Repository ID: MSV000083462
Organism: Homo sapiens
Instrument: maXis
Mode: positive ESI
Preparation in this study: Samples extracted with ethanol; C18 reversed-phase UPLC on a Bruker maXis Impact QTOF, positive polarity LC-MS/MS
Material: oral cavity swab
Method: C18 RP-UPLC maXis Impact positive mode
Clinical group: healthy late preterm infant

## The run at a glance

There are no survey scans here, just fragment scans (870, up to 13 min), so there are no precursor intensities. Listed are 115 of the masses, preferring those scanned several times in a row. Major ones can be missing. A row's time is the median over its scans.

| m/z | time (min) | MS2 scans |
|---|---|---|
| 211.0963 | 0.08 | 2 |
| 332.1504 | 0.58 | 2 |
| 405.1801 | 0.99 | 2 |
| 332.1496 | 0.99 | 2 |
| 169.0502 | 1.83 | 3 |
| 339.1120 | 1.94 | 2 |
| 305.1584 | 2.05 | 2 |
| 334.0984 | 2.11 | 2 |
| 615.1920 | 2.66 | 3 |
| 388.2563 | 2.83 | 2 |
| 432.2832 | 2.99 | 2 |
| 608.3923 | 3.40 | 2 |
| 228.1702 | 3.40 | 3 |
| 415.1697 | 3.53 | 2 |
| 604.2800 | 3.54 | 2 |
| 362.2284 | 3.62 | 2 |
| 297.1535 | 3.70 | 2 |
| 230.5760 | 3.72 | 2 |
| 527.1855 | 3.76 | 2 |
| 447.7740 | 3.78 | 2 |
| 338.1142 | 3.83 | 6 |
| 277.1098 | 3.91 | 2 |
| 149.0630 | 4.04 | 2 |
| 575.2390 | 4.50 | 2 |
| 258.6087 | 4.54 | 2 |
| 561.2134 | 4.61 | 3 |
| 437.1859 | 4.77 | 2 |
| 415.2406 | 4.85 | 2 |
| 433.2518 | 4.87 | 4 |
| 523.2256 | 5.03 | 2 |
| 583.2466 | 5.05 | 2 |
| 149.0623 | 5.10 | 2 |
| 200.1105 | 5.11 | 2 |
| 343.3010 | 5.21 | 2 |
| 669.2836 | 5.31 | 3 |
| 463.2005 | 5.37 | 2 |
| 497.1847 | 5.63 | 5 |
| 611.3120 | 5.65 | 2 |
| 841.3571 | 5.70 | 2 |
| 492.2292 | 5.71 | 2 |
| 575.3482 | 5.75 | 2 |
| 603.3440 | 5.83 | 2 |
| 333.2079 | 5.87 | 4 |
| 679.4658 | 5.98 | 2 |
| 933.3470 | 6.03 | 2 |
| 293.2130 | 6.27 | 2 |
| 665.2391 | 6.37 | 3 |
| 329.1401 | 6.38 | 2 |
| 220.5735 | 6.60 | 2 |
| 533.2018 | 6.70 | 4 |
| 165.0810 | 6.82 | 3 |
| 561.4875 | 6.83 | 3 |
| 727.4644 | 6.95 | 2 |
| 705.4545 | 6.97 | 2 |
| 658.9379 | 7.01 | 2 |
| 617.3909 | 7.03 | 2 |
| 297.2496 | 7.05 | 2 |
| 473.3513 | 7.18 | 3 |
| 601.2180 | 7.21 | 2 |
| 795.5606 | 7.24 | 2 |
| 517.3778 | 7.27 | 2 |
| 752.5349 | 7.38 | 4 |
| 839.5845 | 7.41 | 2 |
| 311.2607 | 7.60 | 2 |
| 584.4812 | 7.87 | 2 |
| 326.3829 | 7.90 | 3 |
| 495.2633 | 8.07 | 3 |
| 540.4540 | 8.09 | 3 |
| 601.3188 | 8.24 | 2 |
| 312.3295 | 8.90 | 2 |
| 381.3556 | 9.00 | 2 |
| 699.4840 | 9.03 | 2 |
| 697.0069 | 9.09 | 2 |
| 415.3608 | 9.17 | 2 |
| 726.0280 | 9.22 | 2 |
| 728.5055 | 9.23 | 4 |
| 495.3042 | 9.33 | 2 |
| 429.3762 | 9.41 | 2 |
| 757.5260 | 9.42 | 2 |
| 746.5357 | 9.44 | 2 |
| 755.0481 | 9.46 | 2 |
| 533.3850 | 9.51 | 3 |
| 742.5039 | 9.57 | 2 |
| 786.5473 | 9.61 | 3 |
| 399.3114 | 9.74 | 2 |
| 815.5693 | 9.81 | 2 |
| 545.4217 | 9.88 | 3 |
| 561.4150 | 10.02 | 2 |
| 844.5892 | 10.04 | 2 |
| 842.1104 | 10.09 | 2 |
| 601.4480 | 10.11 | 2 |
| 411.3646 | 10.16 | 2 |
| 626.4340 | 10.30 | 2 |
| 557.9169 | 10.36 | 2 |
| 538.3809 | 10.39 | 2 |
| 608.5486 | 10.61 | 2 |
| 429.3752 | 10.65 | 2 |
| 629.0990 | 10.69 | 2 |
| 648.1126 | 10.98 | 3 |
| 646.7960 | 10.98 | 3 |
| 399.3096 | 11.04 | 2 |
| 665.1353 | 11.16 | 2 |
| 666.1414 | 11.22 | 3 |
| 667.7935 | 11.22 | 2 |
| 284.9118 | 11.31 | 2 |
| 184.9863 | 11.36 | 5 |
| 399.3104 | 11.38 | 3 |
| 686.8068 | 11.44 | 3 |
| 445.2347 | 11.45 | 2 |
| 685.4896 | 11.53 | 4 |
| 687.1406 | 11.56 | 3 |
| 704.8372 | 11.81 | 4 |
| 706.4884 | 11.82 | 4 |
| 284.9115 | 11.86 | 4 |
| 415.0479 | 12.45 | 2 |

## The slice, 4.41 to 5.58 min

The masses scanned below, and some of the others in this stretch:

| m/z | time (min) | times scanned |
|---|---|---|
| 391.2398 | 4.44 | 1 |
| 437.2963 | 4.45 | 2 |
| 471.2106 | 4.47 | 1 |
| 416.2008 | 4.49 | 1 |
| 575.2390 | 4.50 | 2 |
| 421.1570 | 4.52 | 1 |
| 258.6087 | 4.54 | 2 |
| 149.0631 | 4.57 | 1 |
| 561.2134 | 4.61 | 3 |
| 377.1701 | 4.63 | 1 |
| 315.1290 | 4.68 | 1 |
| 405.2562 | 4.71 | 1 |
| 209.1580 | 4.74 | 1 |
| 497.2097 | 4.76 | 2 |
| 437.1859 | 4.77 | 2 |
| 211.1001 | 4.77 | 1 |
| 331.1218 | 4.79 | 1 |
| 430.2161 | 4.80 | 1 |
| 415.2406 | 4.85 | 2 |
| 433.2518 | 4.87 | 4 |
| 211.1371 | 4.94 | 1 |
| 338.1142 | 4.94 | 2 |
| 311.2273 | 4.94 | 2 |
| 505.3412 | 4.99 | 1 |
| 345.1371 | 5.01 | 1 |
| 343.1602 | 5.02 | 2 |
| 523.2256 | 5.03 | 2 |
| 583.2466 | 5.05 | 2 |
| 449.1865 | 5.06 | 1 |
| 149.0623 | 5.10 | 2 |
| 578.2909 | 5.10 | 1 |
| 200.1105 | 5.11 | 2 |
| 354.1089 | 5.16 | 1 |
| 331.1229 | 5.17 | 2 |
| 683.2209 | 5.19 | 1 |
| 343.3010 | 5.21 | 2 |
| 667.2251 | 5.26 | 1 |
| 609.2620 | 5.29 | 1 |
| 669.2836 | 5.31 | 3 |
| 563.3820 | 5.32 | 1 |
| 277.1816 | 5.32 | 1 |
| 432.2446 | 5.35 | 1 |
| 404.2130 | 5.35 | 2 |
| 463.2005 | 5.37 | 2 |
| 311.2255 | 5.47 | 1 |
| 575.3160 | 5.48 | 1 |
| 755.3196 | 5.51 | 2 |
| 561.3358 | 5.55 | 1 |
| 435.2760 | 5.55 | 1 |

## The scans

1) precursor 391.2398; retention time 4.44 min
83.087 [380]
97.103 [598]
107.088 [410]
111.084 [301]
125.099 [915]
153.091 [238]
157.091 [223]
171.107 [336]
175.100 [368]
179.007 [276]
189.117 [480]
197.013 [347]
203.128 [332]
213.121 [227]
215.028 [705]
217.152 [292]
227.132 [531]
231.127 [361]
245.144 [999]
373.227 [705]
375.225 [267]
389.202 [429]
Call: By mass alone: 97.103 C7H13+, 83.087 C6H11+. No formula scored well. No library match.

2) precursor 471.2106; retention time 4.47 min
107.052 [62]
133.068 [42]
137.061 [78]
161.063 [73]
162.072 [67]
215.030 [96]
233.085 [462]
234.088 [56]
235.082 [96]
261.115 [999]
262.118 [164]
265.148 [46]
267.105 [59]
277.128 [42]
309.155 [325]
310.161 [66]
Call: Ion C23H32N2NaO7+, likely [M+Na]+ of C23H32N2O7; structure open. This ion alone may not settle the call.
Peaks: 267.105: C17H15O3+; 261.115: C15H17O4+; 137.061: C8H9O2+

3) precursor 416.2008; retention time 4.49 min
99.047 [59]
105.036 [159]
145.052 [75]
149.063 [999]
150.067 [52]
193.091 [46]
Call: Ranked ion formulas (unconfirmed): C22H30N3O3S+ 0.29. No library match.

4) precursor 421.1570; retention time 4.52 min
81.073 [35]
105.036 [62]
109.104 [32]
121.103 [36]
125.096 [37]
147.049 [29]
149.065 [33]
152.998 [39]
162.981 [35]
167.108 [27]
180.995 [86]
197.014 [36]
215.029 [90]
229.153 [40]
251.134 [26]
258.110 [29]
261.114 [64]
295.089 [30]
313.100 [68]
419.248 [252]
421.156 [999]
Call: By mass alone: 121.103 C9H13+, 109.104 C8H13+. No formula scored well. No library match.

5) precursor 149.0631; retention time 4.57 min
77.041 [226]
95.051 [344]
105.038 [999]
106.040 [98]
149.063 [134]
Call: Ranked ion formulas (unconfirmed): C6H13O2S+ 0.56. If C6H13O2S+: fragments: 105.038 C4H9OS+, 95.051 C6H7O+, 77.041 C3H9S+. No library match.

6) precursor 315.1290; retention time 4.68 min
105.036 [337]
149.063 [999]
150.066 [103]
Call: Ranked ion formulas (unconfirmed): C16H19N4OS+ 0.09. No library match.

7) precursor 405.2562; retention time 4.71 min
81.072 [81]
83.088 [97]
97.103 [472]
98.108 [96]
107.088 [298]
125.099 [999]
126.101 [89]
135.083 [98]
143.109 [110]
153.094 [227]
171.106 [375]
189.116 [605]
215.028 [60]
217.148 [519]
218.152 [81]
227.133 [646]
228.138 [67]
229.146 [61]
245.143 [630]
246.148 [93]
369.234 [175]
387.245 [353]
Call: Losses from the precursor: H2O to 387.245, 2 H2O to 369.234. By mass alone: 143.109 C8H15O2+, 107.088 C8H11+, 97.103 C7H13+, 83.088 C6H11+. No formula scored well. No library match.

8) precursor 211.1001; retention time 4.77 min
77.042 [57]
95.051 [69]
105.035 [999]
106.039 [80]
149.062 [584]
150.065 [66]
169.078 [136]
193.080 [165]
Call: By mass alone: 95.051 C6H7O+. Ranked ion formulas (unconfirmed): C8H19O4S+ 0.23. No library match.

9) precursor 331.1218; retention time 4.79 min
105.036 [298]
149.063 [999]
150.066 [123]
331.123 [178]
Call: Tentative composition C18H19O6+. This scan alone may not settle the call. Much of the strong signal is not assigned to this ion.

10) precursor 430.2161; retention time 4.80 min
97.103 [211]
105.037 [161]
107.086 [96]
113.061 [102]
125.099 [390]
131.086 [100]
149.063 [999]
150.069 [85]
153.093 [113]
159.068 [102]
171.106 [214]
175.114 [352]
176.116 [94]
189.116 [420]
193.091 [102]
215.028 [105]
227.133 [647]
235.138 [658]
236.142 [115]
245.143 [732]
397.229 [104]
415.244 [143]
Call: By mass alone: 97.103 C7H13+. Ranked ion formulas (unconfirmed): C23H32N3O3S+ 0.13. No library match.

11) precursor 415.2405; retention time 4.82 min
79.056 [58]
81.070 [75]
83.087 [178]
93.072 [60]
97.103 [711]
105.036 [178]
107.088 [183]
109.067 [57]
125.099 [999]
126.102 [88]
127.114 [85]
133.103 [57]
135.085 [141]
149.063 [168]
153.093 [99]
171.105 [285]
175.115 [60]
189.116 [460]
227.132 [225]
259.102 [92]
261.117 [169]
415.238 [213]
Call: By mass alone: 127.114 C8H15O+, 125.099 C8H13O+, 107.088 C8H11+, 97.103 C7H13+, 83.087 C6H11+, 79.056 C6H7+. Ranked ion formulas (unconfirmed): C24H35N2O2S+ 0.09. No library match.

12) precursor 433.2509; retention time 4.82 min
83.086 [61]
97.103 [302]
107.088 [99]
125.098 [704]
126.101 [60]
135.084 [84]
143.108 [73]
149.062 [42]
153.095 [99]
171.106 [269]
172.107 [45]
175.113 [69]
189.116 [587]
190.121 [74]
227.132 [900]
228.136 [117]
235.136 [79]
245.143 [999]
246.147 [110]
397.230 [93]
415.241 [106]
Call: Losses from the precursor: H2O to 415.241. By mass alone: 125.098 C8H13O+, 97.103 C7H13+, 83.086 C6H11+. No formula scored well. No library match.

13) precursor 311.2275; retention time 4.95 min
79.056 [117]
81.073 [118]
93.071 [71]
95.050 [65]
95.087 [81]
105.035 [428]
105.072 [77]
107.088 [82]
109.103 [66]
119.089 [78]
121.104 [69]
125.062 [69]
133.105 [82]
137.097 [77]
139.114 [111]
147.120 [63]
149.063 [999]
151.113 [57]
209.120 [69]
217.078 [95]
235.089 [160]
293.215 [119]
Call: By mass alone: 139.114 C9H15O+, 109.103 C8H13+, 95.087 C7H11+, 93.071 C7H9+, 79.056 C6H7+. No formula scored well. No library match.

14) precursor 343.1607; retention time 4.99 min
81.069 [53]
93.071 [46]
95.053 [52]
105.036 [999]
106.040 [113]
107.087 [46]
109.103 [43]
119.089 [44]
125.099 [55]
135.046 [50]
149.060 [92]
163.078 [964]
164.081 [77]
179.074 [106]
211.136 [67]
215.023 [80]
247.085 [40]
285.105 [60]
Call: Tentative composition C20H24ClN2O+. This scan alone may not settle the call.
Peaks: 285.105: C18H18ClO+ loss of C2H6N2; 109.103: C8H13+; 107.087: C8H11+; 105.036: C7H5O+; 93.071: C7H9+; 81.069: C6H9+

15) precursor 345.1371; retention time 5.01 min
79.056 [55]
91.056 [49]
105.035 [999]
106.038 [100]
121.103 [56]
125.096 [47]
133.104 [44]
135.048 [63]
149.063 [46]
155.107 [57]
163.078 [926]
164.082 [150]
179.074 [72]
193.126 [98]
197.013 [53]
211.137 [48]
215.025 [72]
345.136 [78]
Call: By mass alone: 121.103 C9H13+, 79.056 C6H7+. No formula scored well. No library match.

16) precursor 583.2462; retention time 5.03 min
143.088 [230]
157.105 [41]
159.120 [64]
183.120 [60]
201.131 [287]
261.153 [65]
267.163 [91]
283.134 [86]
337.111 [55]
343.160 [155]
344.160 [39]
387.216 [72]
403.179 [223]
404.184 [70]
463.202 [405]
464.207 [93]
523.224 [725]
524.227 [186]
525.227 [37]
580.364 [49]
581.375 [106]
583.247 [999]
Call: Losses from the precursor: C2H4O2 to 523.224. Ranked ion formulas (unconfirmed): C26H39N4O9S+ 0.21. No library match.

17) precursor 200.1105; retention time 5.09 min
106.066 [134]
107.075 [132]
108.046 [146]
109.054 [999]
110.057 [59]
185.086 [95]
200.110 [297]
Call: Ranked ion formulas (unconfirmed): C10H18NOS+ 0.88. If C10H18NOS+: peaks explained: 108.046 C6H6NO+, 106.066 C7H8N+. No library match.

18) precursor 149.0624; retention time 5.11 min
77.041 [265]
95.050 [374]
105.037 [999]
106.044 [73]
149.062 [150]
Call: Ranked ion formulas (unconfirmed): C6H13O2S+ 0.12. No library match.

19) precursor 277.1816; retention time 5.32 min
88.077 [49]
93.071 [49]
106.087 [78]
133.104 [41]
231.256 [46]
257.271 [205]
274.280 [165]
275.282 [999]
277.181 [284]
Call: Tentative composition C17H25O3+. This scan alone may not settle the call. Much of the strong signal is not assigned to this ion.

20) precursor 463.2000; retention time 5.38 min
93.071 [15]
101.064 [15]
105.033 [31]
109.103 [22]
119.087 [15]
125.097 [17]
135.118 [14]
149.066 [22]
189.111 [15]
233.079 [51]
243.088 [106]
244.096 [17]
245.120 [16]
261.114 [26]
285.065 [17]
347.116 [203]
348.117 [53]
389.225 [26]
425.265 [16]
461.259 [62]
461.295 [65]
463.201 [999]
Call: Tentative composition C22H32NaO9+.

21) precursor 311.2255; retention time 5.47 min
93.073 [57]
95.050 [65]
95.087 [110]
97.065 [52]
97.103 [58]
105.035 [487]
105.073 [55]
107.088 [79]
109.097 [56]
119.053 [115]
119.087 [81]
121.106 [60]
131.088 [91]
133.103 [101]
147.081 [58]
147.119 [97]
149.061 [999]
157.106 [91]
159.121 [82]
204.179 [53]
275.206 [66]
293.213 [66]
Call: Ion formula C18H31O4+; adduct and structure open. This scan alone may not settle the call.
Peaks: 293.213: C18H29O3+ loss of H2O; 149.061: C9H9O2+; 147.119: C11H15+; 147.081: C10H11O+; 133.103: C10H13+; 131.088: C10H11+; 119.087: C9H11+; 107.088: C8H11+; 105.035: C7H5O+; 97.103: C7H13+; 97.065: C6H9O+; 95.087: C7H11+; 95.050: C6H7O+

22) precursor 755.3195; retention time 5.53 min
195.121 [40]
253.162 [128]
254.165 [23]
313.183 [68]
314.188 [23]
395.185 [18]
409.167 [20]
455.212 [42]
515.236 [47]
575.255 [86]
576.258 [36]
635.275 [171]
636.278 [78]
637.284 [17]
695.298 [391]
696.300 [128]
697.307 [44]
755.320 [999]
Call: Tentative composition C34H52NaO17+.
Peaks: 755.320: precursor; 253.162: C18H21O+

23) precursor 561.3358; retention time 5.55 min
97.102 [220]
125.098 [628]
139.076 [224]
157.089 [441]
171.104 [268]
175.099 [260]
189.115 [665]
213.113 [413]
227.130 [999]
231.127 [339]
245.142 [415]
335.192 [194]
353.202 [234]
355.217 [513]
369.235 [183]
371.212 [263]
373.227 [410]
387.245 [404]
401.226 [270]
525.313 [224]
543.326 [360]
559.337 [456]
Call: Tentative composition C28H49O11+.
Peaks: 525.313: C28H45O9+ loss of 2 H2O; 373.227: C19H33O7+; 371.212: C19H31O7+; 355.217: C19H31O6+; 245.142: C12H21O5+; 227.130: C12H19O4+; 213.113: C11H17O4+; 189.115: C9H17O4+; 175.099: C8H15O4+; 171.104: C9H15O3+; 139.076: C8H11O2+; 125.098: C8H13O+; 97.102: C7H13+

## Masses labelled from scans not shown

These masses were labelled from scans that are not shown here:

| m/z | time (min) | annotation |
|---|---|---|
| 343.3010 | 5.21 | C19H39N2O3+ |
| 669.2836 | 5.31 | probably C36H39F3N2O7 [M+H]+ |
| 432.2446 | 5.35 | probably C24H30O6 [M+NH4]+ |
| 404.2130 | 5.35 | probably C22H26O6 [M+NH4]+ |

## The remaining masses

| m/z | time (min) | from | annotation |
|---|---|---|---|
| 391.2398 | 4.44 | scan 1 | not assigned |
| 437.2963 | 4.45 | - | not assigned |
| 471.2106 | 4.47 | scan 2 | probably C23H32N2O7 [M+Na]+ |
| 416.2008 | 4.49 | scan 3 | not assigned |
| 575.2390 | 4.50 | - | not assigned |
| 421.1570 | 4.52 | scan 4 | not assigned |
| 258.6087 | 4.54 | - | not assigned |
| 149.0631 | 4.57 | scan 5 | not assigned |
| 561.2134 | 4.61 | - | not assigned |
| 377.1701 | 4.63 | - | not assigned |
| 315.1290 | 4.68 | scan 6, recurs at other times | not assigned (perhaps background, or a peak's tail) |
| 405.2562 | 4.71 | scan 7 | not assigned |
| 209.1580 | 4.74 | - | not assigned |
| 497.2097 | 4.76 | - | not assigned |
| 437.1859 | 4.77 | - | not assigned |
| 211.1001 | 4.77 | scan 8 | not assigned |
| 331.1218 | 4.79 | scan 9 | tentatively C18H19O6+ (the spectrum may be mixed) |
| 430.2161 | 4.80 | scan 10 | not assigned |
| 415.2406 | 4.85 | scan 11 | not assigned |
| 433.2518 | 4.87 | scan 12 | not assigned |
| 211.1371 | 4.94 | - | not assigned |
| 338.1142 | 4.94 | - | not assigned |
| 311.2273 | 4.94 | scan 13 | not assigned |
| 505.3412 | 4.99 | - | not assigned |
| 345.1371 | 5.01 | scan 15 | not assigned |
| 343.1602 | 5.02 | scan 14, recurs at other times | tentatively C20H24ClN2O+ (perhaps background, or a peak's tail) |
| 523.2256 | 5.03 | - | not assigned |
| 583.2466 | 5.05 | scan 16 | not assigned |
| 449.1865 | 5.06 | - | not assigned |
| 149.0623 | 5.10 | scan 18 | not assigned |
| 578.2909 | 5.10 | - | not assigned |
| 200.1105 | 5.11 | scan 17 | not assigned |
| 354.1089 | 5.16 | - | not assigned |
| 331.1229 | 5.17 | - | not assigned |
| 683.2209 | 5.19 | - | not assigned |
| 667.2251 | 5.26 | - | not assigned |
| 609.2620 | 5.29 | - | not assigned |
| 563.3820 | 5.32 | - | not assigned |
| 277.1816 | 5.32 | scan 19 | tentatively C17H25O3+ (the spectrum may be mixed) |
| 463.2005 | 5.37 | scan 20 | tentatively C22H32NaO9+ |
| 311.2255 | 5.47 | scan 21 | probably C18H31O4+ |
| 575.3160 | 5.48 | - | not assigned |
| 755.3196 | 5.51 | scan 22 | tentatively C34H52NaO17+ |
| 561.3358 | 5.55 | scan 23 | tentatively C28H49O11+ |
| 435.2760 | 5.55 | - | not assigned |